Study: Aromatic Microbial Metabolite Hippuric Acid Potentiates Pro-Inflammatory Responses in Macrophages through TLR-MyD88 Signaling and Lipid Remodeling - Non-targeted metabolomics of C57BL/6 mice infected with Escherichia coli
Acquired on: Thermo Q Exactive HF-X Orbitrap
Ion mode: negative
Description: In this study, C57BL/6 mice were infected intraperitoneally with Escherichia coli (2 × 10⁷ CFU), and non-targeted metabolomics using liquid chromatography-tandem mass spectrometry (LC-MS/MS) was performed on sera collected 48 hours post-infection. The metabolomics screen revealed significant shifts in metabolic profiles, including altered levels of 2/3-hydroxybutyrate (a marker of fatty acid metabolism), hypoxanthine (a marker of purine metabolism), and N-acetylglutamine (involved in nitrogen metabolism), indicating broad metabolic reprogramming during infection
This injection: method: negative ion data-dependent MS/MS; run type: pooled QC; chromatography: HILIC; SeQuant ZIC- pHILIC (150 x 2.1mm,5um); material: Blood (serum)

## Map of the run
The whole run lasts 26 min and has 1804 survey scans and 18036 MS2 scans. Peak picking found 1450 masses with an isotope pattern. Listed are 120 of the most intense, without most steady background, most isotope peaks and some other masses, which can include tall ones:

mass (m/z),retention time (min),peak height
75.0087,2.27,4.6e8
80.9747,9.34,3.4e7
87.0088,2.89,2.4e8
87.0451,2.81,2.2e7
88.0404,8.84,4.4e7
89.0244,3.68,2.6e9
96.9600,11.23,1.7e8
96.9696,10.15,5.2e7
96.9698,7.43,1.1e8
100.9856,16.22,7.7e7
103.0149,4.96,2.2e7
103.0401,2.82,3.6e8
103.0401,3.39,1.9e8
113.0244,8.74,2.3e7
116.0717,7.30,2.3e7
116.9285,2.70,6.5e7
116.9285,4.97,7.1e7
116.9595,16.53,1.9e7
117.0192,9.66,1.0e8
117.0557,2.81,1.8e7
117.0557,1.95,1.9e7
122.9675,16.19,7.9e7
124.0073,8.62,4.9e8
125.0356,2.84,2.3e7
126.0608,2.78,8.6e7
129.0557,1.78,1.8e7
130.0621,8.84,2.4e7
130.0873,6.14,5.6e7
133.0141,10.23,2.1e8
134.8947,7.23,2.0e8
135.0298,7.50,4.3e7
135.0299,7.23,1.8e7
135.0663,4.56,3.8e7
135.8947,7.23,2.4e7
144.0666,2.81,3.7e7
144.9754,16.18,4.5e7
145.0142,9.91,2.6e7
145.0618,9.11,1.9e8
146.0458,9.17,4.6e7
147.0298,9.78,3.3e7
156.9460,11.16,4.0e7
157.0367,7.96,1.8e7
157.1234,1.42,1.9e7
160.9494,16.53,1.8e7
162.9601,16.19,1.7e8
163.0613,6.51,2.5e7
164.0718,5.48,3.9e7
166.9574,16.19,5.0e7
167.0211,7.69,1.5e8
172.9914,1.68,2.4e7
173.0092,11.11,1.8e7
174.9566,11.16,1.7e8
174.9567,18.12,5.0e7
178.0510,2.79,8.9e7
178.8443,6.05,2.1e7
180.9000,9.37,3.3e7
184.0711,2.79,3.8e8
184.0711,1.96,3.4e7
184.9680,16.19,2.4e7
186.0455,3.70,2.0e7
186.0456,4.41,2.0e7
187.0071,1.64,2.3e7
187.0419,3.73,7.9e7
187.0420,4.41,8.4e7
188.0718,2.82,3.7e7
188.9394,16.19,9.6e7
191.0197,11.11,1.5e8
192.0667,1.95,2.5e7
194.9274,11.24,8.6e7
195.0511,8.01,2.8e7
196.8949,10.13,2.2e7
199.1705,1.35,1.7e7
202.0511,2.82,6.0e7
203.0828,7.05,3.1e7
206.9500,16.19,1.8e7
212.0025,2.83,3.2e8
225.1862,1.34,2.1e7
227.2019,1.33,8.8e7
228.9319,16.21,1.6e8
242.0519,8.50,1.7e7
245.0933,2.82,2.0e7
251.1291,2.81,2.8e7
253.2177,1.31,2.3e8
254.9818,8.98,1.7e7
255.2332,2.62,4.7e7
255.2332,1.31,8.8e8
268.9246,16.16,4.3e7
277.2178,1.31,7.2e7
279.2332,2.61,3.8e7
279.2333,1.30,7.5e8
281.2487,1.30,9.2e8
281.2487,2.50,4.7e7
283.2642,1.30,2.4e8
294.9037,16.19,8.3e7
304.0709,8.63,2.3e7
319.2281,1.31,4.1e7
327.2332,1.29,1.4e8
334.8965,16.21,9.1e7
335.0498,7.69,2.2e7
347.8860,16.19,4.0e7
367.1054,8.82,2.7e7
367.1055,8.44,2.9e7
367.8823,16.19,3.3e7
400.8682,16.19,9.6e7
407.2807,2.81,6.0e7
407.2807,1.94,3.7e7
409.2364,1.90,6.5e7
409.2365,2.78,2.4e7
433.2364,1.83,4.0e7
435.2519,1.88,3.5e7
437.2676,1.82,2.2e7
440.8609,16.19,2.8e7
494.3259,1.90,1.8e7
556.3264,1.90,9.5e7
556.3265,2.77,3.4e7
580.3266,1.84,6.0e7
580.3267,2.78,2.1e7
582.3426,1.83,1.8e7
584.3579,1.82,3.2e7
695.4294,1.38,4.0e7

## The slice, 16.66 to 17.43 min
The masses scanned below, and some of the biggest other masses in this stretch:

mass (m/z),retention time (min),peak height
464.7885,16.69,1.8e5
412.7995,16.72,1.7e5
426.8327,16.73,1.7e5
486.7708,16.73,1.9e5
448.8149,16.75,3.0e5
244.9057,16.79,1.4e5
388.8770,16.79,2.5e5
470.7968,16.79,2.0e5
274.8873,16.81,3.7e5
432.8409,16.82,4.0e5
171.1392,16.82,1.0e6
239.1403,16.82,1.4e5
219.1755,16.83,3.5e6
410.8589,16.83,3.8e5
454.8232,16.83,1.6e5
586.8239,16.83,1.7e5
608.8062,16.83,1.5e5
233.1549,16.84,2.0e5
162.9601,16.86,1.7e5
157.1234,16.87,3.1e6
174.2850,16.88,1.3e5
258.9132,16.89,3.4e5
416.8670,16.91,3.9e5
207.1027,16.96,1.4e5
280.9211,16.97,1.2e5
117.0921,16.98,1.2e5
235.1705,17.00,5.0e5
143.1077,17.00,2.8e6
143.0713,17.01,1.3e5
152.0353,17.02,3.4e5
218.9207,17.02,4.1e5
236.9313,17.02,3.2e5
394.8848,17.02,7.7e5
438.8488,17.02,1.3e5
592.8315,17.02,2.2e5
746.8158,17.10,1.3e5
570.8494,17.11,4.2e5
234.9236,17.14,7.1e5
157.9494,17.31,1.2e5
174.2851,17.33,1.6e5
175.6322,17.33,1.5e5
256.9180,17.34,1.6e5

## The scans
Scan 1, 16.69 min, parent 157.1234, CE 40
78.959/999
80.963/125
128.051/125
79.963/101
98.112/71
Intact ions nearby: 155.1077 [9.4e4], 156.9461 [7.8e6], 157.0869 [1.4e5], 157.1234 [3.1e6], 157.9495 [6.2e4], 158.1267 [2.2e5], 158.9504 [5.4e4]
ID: Tentative composition C9H17O2-. Some main peaks are unassigned, so the spectrum may be mixed. The spectrum may be mixed.

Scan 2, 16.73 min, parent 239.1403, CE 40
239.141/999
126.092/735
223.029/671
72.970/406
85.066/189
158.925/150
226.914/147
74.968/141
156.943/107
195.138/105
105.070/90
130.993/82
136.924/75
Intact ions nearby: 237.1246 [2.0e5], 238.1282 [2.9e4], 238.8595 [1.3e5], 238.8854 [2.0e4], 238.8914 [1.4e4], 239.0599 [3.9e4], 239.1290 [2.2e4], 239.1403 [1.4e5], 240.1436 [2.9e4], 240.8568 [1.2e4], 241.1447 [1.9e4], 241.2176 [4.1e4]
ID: Tentative composition C12H19N2O3-. The spectrum may be mixed.

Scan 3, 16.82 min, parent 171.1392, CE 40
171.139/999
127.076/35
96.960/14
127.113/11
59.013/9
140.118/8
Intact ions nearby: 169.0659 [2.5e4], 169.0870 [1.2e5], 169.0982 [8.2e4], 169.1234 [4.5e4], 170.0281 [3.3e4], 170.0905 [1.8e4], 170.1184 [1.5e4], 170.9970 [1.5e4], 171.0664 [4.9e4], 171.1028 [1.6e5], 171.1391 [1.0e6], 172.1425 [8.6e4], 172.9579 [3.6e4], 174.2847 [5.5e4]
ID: Likely formula C10H20O2 ([M-H]-, ion C10H19O2-).
Fragment ions:
  171.139: C10H19O2- precursor
  127.113: C8H15O- (C2H4O lost)
  127.076: C7H11O2- (C3H8 lost)
  59.013: C2H3O2- (C8H16 lost)

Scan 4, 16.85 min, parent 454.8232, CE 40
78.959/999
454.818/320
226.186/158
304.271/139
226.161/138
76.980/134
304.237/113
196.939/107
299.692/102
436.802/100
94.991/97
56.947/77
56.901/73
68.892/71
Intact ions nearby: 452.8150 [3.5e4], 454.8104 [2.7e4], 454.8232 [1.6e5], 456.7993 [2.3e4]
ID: Likely inorganic or metal-containing ion.

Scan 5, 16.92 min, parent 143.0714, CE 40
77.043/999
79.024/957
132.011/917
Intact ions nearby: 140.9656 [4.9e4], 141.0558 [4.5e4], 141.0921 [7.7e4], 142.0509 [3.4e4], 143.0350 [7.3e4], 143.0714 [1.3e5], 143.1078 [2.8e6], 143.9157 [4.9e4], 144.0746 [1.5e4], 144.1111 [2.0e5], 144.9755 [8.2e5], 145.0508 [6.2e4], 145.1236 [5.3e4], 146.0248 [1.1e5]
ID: Tentative composition C7H11O3-. The spectrum may be mixed.

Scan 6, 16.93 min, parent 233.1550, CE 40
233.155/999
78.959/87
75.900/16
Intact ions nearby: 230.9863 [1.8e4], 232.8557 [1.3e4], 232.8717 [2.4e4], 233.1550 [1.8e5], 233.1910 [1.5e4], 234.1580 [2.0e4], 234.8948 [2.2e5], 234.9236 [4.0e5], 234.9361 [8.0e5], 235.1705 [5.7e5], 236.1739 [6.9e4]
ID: Tentative composition C15H21O2-. A better scan would help confirm this.

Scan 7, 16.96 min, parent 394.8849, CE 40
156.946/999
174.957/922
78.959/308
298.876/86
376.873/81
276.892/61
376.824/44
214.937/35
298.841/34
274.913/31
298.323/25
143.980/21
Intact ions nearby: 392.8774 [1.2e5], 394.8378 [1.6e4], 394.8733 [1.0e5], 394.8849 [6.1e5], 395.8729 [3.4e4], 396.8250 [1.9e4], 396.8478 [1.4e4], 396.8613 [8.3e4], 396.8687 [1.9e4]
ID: Likely inorganic or metal-containing ion.

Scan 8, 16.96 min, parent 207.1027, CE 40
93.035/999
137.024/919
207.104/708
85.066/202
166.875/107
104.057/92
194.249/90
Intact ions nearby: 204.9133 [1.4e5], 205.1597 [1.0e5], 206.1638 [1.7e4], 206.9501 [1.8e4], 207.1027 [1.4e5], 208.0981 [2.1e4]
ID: Likely formula C12H16O3 ([M-H]-, ion C12H15O3-). Class: Benzene and substituted derivatives.
Fragment ions:
  207.104: C12H15O3- precursor
  137.024: C7H5O3- (C5H10 lost)
  93.035: C6H5O- (C6H10O2 lost)
  85.066: C5H9O- (C7H6O2 lost)
Ranked candidates for C12H16O3 [M-H]-:
  Isoamyl salicylate, CC(C)CCOC(=O)c1ccccc1O: 0.46
  Amyl salicylate, CCCCCOC(=O)c1ccccc1O: 0.21
  2-methylbutyl 2-hydroxybenzoate, CCC(C)COC(=O)c1ccccc1O: 0.04
  none of these: 0.29

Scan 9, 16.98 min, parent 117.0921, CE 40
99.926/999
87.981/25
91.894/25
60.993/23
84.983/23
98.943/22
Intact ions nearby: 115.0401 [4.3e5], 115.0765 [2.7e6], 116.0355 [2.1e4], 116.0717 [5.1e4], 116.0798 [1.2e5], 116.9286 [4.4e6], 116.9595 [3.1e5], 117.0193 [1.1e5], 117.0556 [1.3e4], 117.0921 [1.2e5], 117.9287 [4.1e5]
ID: Tentative composition C6H13O2-. The spectrum may be mixed.

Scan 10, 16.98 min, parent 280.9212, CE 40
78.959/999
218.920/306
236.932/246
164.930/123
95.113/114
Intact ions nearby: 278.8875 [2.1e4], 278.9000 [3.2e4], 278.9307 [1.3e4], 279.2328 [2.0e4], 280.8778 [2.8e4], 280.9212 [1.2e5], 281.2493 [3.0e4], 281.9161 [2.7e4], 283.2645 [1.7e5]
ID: Likely inorganic or metal-containing ion.

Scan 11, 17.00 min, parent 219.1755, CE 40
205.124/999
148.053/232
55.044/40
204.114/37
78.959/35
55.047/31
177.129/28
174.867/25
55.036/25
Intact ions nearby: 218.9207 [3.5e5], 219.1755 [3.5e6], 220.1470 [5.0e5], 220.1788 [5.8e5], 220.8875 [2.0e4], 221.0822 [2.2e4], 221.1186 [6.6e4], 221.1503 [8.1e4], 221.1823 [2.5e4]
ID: Tentative composition C15H23O-. Some main peaks are unassigned, so the spectrum may be mixed.

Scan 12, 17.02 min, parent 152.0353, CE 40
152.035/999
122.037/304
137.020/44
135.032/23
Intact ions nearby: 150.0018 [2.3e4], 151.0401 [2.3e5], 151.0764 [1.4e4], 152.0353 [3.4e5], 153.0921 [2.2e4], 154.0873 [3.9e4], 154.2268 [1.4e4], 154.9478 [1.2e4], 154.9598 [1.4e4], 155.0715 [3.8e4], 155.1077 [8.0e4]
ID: Likely formula C7H7NO3 ([M-H]-, ion C7H6NO3-).

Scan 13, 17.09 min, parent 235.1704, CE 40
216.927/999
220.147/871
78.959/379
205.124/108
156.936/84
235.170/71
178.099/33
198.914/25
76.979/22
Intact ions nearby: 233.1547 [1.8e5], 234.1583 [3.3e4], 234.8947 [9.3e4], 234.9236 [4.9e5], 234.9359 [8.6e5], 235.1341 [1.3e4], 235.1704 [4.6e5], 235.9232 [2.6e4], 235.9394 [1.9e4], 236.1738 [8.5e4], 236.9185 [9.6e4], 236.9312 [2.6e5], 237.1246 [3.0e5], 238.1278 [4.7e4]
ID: Composition C15H23O2-; not identified further. The spectrum may be mixed.

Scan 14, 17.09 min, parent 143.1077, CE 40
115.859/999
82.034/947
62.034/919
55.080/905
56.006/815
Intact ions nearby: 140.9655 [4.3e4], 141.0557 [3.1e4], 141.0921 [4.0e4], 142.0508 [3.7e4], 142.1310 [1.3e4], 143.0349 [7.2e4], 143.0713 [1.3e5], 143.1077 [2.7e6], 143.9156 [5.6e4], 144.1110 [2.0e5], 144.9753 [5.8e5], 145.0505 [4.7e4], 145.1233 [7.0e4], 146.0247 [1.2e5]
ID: Tentative composition C8H15O2-. Some main peaks are unassigned, so the spectrum may be mixed.

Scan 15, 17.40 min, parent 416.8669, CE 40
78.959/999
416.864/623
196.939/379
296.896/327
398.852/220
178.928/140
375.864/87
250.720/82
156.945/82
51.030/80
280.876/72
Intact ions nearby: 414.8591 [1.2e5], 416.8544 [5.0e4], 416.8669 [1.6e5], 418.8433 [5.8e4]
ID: Likely inorganic or metal-containing ion.

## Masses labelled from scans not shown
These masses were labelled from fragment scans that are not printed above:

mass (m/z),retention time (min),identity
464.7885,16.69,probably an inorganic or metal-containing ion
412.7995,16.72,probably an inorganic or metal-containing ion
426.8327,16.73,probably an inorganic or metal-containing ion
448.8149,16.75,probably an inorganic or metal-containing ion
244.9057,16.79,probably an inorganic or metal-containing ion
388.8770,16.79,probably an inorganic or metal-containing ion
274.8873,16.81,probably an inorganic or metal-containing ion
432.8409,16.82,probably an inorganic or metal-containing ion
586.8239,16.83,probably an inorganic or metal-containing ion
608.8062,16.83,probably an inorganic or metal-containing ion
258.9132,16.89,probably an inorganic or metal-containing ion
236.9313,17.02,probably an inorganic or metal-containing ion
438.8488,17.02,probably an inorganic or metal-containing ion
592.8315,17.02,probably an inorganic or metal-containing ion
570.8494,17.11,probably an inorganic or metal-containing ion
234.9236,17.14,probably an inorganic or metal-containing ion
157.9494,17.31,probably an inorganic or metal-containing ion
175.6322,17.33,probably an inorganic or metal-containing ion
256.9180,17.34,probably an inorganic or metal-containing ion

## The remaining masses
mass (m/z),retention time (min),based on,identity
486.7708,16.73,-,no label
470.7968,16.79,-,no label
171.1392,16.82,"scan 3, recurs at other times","probably C10H20O2 [M-H]- (perhaps background, or a peak's tail)"
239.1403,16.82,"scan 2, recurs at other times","tentatively C12H19N2O3- (the spectrum may be mixed) (perhaps background, or a peak's tail)"
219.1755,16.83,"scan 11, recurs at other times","tentatively C15H23O- (the spectrum may be mixed) (perhaps background, or a peak's tail)"
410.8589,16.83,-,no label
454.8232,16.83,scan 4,probably an inorganic or metal-containing ion
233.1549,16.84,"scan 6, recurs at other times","tentatively C15H21O2- (perhaps background, or a peak's tail)"
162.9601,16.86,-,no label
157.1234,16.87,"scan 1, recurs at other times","tentatively C9H17O2- (the spectrum may be mixed) (perhaps background, or a peak's tail)"
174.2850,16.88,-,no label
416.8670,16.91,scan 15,probably an inorganic or metal-containing ion
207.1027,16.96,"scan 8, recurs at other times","probably C12H16O3 [M-H]- (perhaps background, or a peak's tail)"
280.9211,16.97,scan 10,probably an inorganic or metal-containing ion
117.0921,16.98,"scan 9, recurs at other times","tentatively C6H13O2- (the spectrum may be mixed) (perhaps background, or a peak's tail)"
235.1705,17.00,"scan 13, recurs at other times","probably C15H23O2- (the spectrum may be mixed) (perhaps background, or a peak's tail)"
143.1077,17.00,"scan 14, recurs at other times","tentatively C8H15O2- (the spectrum may be mixed) (perhaps background, or a peak's tail)"
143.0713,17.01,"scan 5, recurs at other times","tentatively C7H11O3- (the spectrum may be mixed) (perhaps background, or a peak's tail)"
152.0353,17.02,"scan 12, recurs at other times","probably C7H7NO3 [M-H]- (perhaps background, or a peak's tail)"
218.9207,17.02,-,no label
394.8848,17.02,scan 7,probably an inorganic or metal-containing ion
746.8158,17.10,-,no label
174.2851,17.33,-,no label